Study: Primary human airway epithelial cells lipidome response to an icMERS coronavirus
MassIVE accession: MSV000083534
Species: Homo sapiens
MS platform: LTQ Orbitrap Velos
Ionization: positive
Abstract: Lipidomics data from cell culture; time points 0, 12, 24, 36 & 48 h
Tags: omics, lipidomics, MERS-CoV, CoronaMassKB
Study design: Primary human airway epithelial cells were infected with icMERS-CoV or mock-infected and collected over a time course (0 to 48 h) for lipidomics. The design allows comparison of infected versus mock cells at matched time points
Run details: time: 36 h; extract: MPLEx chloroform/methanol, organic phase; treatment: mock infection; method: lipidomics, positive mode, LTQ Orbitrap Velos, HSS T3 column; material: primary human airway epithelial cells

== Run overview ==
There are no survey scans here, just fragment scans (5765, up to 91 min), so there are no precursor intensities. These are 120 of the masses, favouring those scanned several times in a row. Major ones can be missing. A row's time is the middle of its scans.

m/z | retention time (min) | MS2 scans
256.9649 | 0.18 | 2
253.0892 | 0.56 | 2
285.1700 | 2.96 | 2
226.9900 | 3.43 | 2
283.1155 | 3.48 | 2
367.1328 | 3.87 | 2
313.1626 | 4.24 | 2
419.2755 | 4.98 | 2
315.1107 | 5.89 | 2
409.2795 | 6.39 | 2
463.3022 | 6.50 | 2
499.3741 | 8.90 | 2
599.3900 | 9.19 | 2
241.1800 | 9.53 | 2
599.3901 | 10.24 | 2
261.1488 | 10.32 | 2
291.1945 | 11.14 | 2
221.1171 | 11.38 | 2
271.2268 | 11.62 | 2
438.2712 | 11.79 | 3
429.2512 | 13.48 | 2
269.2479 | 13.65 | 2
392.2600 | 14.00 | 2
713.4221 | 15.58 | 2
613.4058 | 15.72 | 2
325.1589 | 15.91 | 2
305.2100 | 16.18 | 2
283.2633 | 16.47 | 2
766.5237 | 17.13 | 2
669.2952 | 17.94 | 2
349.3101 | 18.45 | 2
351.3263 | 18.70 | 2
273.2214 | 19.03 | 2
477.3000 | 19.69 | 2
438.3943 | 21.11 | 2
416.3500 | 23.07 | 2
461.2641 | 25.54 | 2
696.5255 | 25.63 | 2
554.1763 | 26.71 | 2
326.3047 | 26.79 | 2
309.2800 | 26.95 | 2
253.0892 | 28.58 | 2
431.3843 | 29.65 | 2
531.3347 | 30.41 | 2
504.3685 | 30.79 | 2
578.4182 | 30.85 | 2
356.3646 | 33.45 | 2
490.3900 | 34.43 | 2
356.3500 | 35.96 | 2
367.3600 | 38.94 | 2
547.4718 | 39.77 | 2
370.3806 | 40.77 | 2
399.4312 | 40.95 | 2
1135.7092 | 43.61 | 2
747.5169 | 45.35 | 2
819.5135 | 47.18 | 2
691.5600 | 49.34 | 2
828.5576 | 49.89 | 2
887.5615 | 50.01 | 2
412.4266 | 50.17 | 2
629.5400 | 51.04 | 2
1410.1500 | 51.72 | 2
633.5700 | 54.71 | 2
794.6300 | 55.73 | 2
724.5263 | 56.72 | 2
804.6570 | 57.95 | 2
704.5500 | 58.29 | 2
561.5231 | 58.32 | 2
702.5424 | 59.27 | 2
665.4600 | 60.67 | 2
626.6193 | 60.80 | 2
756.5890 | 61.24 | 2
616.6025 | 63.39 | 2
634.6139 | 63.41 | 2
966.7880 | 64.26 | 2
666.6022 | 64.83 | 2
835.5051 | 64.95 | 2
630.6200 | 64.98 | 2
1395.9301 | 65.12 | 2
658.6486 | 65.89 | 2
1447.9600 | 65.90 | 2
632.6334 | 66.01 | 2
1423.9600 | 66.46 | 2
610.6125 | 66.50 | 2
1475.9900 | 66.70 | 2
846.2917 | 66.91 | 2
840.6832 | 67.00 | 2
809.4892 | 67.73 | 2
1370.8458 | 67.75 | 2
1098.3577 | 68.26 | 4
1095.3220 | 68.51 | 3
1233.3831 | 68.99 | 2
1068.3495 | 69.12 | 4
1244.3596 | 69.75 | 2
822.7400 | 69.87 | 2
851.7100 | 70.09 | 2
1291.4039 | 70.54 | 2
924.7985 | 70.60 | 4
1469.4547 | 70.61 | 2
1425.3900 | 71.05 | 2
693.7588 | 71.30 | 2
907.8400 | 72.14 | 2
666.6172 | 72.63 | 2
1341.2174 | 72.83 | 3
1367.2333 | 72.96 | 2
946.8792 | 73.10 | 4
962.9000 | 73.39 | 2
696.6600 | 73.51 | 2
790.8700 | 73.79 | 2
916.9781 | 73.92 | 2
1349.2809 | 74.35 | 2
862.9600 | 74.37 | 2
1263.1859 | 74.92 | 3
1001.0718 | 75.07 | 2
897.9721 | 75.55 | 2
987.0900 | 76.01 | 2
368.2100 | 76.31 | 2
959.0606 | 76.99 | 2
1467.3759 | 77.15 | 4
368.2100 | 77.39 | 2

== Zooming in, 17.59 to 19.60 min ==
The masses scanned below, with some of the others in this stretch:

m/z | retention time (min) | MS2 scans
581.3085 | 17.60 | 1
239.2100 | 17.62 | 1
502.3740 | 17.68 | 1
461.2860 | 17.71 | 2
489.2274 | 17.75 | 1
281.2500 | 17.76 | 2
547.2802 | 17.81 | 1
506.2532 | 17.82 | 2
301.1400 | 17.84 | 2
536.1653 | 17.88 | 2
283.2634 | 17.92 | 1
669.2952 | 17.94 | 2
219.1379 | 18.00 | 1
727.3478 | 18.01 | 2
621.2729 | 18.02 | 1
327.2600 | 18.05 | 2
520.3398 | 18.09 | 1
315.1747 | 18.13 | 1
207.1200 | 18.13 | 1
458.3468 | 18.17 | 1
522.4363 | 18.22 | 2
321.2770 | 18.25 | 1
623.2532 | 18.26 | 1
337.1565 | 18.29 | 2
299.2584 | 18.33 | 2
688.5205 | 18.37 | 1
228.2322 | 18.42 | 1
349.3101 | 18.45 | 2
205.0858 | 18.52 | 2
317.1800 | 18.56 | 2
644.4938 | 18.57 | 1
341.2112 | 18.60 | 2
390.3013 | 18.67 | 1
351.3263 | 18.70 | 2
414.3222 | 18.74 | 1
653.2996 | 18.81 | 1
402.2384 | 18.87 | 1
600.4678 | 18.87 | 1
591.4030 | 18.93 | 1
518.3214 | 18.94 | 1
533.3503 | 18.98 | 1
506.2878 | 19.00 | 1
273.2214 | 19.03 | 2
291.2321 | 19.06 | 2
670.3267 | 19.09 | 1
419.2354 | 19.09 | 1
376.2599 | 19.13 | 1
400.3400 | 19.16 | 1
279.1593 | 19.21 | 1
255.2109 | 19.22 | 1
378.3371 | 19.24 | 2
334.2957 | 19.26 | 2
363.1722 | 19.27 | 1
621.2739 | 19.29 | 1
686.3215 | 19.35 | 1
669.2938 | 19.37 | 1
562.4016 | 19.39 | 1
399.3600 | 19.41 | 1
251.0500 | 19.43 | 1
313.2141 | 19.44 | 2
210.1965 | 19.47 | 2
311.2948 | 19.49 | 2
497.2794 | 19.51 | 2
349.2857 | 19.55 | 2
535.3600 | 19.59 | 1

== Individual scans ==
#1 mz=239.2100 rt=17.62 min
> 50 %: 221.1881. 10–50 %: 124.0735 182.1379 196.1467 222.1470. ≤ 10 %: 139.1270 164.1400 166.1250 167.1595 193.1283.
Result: Tentative composition C14H27N2O+. This scan alone may not settle the call. Some main peaks are unassigned, so the spectrum may be mixed.

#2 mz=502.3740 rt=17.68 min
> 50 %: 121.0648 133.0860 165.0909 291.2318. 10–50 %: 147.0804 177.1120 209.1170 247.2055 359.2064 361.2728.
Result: Tentatively CCCCCCCCCc1ccc(OCCOCCOCCOCCOCCOCCO)cc1 or a related isomer (C27H48O7, [M+NH4]+).
Fragment ions: 121.0648 = C8H9O+; 147.0804 = C10H11O+; 165.0909 = C10H13O2+; 209.1170 = C12H17O3+; 247.2055 = C17H27O+; 359.2064 = C18H31O7+
Ranked candidates for C27H48O7 [M+NH4]+: CCCCCCCCCc1ccc(OCCOCCOCCOCCOCCOCCO)cc1 0.34; CCCCCCC(C)(C)c1ccc(OCCOCCOCCOCCOCCOCCO)cc1 0.29; CCC(C)CCC(CC)c1ccc(OCCOCCOCCOCCOCCOCCO)cc1 0.04; other 0.33

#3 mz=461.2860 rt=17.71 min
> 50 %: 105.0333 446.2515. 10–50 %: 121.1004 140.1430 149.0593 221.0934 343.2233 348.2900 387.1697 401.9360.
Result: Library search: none. No confident formula. By mass alone: 140.1430 C9H18N+.

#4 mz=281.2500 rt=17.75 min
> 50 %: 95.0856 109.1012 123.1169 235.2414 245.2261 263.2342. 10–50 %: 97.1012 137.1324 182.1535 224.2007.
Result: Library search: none. No confident formula.

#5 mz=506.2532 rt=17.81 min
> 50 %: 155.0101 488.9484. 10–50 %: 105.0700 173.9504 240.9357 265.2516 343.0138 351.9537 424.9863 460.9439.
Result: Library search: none. No confident formula. By mass alone: 105.0700 C8H9+.

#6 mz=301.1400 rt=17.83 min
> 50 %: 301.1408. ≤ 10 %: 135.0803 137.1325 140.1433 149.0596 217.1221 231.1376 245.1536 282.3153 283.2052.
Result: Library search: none. No confident formula. By mass alone: 140.1433 C9H18N+, 137.1325 C10H17+.

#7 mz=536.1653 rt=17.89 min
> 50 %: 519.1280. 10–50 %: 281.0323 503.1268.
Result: Reads as siloxane background ion. This scan alone may not settle the call.

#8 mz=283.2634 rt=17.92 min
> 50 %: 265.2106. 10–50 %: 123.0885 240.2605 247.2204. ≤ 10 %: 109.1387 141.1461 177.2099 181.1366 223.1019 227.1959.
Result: Tentative composition C18H35O2+. Some main peaks are unassigned, so the spectrum may be mixed.

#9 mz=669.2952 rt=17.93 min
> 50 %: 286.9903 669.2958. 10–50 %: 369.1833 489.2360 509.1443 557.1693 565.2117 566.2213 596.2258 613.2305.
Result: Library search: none. No confident formula. Losses from the precursor: C4H8 to 613.2305, C6H12O6 to 489.2360.

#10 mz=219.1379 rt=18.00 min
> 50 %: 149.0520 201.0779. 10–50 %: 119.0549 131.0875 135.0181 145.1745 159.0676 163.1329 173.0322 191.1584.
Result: The ion is C14H19O2+. This scan alone may not settle the call. Some main peaks are unassigned, so the spectrum may be mixed.

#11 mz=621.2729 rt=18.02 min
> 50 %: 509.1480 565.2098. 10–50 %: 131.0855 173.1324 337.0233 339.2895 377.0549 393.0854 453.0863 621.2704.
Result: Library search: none. No confident formula. Losses from the precursor: C4H8 to 565.2098. By mass alone: 173.1324 C13H17+, 131.0855 C10H11+.

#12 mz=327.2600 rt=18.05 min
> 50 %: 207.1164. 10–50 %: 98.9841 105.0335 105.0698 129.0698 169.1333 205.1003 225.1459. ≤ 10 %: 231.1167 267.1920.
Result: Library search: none. No confident formula. By mass alone: 105.0698 C8H9+.

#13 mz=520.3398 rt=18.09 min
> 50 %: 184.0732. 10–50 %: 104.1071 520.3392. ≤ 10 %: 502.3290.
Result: lysophosphatidylcholine; LPC 18:2; C26H50NO7P; [M+H]+. The chain is known only by its carbons and double bonds.
Fragment ions: 104.1071 = C5H14NO+; 184.0732 = C5H15NO4P+; 502.3290 = C26H49NO6P+ (loss of H2O); 520.3392 = C26H51NO7P+ precursor

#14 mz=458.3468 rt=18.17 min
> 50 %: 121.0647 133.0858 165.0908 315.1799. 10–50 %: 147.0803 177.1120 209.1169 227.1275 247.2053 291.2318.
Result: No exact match. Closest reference: MG 18:3 ([M+NH4]+ 370.2952), shifted by +88.0524 (+C4H8O2). So [M+NH4]+ of C25H44O6. The link is tentative.
Fragment ions: 121.0647 = C8H9O+; 147.0803 = C10H11O+; 165.0908 = C10H13O2+; 209.1169 = C12H17O3+; 227.1275 = C12H19O4+; 247.2053 = C17H27O+; 315.1799 = C16H27O6+

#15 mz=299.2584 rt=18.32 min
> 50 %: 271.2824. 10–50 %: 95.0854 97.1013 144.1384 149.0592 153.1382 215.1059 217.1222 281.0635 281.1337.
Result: Tentative composition C18H35O3+. This scan alone may not settle the call.

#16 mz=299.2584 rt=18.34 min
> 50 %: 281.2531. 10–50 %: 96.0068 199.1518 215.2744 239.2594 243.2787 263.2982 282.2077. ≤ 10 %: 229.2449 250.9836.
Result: Tentative composition C18H35O3+. Some main peaks are unassigned, so the spectrum may be mixed.

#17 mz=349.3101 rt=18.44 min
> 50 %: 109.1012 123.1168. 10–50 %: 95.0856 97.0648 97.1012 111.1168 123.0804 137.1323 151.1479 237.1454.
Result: The ion is C23H41O2+.
Fragment ions: 95.0856 = C7H11+; 97.0648 = C6H9O+; 97.1012 = C7H13+; 109.1012 = C8H13+; 111.1168 = C8H15+; 123.0804 = C8H11O+; 123.1168 = C9H15+; 137.1323 = C10H17+; 151.1479 = C11H19+

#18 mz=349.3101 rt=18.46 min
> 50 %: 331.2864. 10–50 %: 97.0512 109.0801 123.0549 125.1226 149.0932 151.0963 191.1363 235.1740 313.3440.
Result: The ion is C23H41O2+. This scan alone may not settle the call. Some main peaks are unassigned, so the spectrum may be mixed.

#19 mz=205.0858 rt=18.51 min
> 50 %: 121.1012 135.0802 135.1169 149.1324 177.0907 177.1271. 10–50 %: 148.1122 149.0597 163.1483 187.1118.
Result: The ion is C12H13O3+.

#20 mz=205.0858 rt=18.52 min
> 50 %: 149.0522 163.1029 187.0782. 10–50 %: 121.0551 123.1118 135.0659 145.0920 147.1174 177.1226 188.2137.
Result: The ion is C12H13O3+. This scan alone may not settle the call. Some main peaks are unassigned, so the spectrum may be mixed.

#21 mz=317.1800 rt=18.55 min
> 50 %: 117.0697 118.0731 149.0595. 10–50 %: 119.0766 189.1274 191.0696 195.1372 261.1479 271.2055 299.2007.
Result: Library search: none. No confident formula. By mass alone: 117.0697 C9H9+.

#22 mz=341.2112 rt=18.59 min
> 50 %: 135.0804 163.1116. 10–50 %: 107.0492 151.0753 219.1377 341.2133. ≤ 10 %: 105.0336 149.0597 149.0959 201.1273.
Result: The ion is C22H29O3+.
Fragment ions: 105.0336 = C7H5O+; 107.0492 = C7H7O+; 135.0804 = C9H11O+; 149.0597 = C9H9O2+; 149.0959 = C10H13O+; 151.0753 = C9H11O2+; 163.1116 = C11H15O+; 201.1273 = C14H17O+; 219.1377 = C14H19O2+; 341.2133 = C22H29O3+ precursor

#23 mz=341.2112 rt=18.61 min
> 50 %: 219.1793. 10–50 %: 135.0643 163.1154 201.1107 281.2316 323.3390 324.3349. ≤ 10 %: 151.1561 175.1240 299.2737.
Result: Tentative composition C22H29O3+. Some main peaks are unassigned, so the spectrum may be mixed.

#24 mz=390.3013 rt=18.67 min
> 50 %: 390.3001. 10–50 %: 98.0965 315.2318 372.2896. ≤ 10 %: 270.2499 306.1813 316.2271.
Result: C24H40NO3+; most likely C24H39NO3 as [M+H]+. No structure assigned.
Fragment ions: 98.0965 = C6H12N+; 315.2318 = C21H31O2+ (loss of C3H9NO); 316.2271 = C20H30NO2+ (loss of C4H10O); 372.2896 = C24H38NO2+ (loss of H2O); 390.3001 = C24H40NO3+ precursor

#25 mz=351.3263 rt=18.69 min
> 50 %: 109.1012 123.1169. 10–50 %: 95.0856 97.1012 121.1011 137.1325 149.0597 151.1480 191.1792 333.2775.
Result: The ion is C23H43O2+.
Fragment ions: 95.0856 = C7H11+; 97.1012 = C7H13+; 109.1012 = C8H13+; 121.1011 = C9H13+; 123.1169 = C9H15+; 137.1325 = C10H17+; 151.1480 = C11H19+; 191.1792 = C14H23+

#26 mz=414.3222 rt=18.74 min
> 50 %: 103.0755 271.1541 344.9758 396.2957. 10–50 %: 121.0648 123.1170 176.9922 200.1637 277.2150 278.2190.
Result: The ion is C23H44NO5+.
Fragment ions: 103.0755 = C5H11O2+; 121.0648 = C8H9O+; 123.1170 = C9H15+; 200.1637 = C11H22NO2+; 271.1541 = C14H23O5+

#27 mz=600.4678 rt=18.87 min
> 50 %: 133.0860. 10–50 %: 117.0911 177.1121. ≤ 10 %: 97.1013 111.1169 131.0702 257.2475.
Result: [M+NH4]+ of C30H62O10; probably Polidocanol, CCCCCCCCCCCCOCCOCCOCCOCCOCCOCCOCCOCCOCCO or a near isomer. Class: Organooxygen compounds.
Fragment ions: 97.1013 = C7H13+; 111.1169 = C8H15+; 117.0911 = C6H13O2+; 131.0702 = C6H11O3+; 133.0860 = C6H13O3+; 177.1121 = C8H17O4+; 257.2475 = C16H33O2+

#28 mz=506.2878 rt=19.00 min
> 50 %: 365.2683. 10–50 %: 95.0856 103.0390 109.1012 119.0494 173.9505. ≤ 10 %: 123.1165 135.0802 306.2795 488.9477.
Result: The ion is C24H45NO8P+.
Fragment ions: 95.0856 = C7H11+; 103.0390 = C4H7O3+; 109.1012 = C8H13+; 119.0494 = C8H7O+; 123.1165 = C9H15+; 135.0802 = C9H11O+; 306.2795 = C20H36NO+; 365.2683 = C22H37O4+

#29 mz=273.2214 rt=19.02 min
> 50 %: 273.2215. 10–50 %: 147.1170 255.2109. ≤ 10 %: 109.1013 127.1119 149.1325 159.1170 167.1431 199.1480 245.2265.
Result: The ion is C19H29O+.
Fragment ions: 109.1013 = C8H13+; 127.1119 = C8H15O+; 147.1170 = C11H15+; 149.1325 = C11H17+; 159.1170 = C12H15+; 167.1431 = C11H19O+; 199.1480 = C15H19+ (loss of C4H10O); 245.2265 = C18H29+ (loss of CO); 255.2109 = C19H27+ (loss of H2O); 273.2215 = C19H29O+ precursor

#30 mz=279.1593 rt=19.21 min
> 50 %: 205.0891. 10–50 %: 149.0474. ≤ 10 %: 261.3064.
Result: Tentative composition C16H23O4+. Another ion of the same compound would help confirm this. Some main peaks are unassigned, so the spectrum may be mixed.

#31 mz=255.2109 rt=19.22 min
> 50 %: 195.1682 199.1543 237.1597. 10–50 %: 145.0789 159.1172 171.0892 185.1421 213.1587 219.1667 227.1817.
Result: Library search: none. No confident formula. By mass alone: 159.1172 C12H15+.

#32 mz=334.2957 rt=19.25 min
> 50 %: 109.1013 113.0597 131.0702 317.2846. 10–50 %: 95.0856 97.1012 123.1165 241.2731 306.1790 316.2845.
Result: Tentative composition C18H40NO4+. The call may need more than this one scan.
Fragment ions: 95.0856 = C7H11+; 97.1012 = C7H13+; 109.1013 = C8H13+; 113.0597 = C6H9O2+; 123.1165 = C9H15+; 131.0702 = C6H11O3+; 316.2845 = C18H38NO3+ (loss of H2O)

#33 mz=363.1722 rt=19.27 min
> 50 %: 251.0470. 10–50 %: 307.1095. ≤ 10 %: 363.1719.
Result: Tentative composition C20H28O4P+.
Fragment ions: 251.0470 = C12H12O4P+; 307.1095 = C16H20O4P+ (loss of C4H8); 363.1719 = C20H28O4P+ precursor
Ranked candidates for C20H27O4P [M+H]+: bis(4-tert-butylphenyl) hydrogen phosphate, CC(C)(C)c1ccc(OP(=O)(O)Oc2ccc(C(C)(C)C)cc2)cc1 0.23; bis(2-tert-butylphenyl) hydrogen phosphate, CC(C)(C)c1ccccc1OP(=O)(O)Oc1ccccc1C(C)(C)C 0.08; other 0.69

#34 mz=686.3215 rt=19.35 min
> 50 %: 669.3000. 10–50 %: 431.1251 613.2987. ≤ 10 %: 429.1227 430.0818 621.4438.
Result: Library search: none. Ranked ion formulas (unconfirmed): C29H52NO17+, score 0.18.

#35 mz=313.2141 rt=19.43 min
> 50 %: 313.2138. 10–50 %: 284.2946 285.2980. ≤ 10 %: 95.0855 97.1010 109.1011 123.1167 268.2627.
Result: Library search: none. No confident formula. By mass alone: 123.1167 C9H15+, 109.1011 C8H13+, 95.0855 C7H11+.

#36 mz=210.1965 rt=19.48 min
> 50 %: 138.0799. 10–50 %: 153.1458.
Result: The ion is C12H24N3+. This scan alone may not settle the call. Some main peaks are unassigned, so the spectrum may be mixed.

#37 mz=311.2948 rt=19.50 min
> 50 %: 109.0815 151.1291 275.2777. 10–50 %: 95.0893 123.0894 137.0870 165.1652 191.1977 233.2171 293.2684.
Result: Tentative composition C20H39O2+. Some main peaks are unassigned, so the spectrum may be mixed.

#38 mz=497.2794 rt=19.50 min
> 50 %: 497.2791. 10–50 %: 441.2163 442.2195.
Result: C28H43NaO4P+; most likely C28H43O4P as [M+Na]+. No structure assigned. Another ion of the same compound would help confirm this.
Fragment ions: 441.2163 = C24H35NaO4P+ (loss of C4H8); 497.2791 = C28H43NaO4P+ precursor

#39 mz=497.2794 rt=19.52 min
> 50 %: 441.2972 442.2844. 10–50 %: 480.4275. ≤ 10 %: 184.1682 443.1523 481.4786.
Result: Tentative composition C28H43NaO4P+. Another ion of the same compound would help confirm this.

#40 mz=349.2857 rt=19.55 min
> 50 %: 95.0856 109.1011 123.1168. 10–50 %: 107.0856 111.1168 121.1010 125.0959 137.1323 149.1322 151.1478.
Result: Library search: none. Ranked ion formulas (unconfirmed): C21H37N2O2+, score 0.32. By mass alone: 151.1478 C11H19+, 149.1322 C11H17+, 137.1323 C10H17+, 123.1168 C9H15+, 121.1010 C9H13+, 111.1168 C8H15+, 109.1011 C8H13+, 107.0856 C8H11+, 95.0856 C7H11+.

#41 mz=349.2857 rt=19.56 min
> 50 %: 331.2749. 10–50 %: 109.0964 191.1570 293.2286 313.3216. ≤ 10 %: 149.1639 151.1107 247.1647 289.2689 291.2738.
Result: Tentative composition C21H37N2O2+.
Fragment ions: 151.1107 = C10H15O+; 331.2749 = C21H35N2O+ (loss of H2O)

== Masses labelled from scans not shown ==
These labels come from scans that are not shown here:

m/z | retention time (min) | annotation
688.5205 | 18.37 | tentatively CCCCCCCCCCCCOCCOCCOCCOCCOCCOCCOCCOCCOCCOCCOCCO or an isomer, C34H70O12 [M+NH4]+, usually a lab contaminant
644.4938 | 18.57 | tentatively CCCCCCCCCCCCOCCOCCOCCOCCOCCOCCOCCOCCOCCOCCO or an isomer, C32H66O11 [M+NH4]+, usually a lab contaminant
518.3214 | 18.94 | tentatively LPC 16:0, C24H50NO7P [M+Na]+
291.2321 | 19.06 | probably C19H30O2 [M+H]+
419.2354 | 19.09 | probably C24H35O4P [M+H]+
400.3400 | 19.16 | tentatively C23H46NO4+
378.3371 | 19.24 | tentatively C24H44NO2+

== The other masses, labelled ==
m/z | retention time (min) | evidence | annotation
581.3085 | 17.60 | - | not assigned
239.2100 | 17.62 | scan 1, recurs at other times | tentatively C14H27N2O+ (the spectrum may be mixed) (perhaps background, or a peak's tail)
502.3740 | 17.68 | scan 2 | tentatively CCCCCCCCCc1ccc(OCCOCCOCCOCCOCCOCCO)cc1 or an isomer, C27H48O7 [M+NH4]+, usually a lab contaminant
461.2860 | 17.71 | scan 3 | not assigned
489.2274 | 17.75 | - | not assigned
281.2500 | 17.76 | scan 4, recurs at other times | not assigned (perhaps background, or a peak's tail)
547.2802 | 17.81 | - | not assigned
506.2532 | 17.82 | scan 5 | not assigned
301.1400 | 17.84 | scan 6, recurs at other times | not assigned (perhaps background, or a peak's tail)
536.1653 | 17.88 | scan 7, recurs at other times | probably a siloxane background ion (perhaps background, or a peak's tail)
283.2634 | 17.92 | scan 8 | tentatively C18H35O2+ (the spectrum may be mixed)
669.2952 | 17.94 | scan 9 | not assigned
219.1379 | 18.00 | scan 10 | probably C14H19O2+ (the spectrum may be mixed)
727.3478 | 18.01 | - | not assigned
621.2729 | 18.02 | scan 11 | not assigned
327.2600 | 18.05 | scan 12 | not assigned
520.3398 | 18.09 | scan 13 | LPC 18:2, C26H50NO7P [M+H]+
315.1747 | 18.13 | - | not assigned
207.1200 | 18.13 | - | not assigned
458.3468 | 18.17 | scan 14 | probably C25H44O6 [M+NH4]+
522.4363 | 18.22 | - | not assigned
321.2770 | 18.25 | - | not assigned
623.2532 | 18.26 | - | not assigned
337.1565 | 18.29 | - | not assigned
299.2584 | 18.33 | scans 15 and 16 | tentatively C18H35O3+
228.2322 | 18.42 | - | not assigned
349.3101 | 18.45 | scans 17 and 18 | C23H41O2+
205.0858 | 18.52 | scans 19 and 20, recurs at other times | probably C12H13O3+ (perhaps background, or a peak's tail)
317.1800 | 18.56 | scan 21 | not assigned
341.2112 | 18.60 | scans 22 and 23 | C22H29O3+
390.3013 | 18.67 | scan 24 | probably C24H39NO3 [M+H]+
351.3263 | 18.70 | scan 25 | C23H43O2+
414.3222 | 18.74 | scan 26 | C23H44NO5+
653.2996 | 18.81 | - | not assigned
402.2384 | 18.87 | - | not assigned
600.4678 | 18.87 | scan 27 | likely Polidocanol or an isomer, C30H62O10 [M+NH4]+, usually a lab contaminant
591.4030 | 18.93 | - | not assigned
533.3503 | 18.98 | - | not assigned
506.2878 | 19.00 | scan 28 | C24H45NO8P+
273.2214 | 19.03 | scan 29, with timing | probably [M+H-H2O]+ of the molecule that gives 291.2321 (C19H30O2)
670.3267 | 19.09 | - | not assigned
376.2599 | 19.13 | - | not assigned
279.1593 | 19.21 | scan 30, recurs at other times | tentatively C16H23O4+ (the spectrum may be mixed) (perhaps background, or a peak's tail)
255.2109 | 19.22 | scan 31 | not assigned
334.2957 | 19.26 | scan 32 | tentatively C18H40NO4+
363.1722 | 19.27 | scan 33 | tentatively C20H28O4P+
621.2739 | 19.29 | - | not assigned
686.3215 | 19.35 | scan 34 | not assigned
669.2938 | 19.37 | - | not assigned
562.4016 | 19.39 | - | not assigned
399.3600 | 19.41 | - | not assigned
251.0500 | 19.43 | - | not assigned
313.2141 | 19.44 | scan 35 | not assigned
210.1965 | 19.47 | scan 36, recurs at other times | probably C12H24N3+ (the spectrum may be mixed) (perhaps background, or a peak's tail)
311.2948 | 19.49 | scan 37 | tentatively C20H39O2+ (the spectrum may be mixed)
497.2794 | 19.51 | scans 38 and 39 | probably C28H43O4P [M+Na]+
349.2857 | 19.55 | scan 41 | tentatively C21H37N2O2+
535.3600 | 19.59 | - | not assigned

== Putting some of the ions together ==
- At 19.06 min, 2 masses probably come from one molecule, C19H30O2: 291.2321 [M+H]+ and 273.2214 [M+H-H2O]+.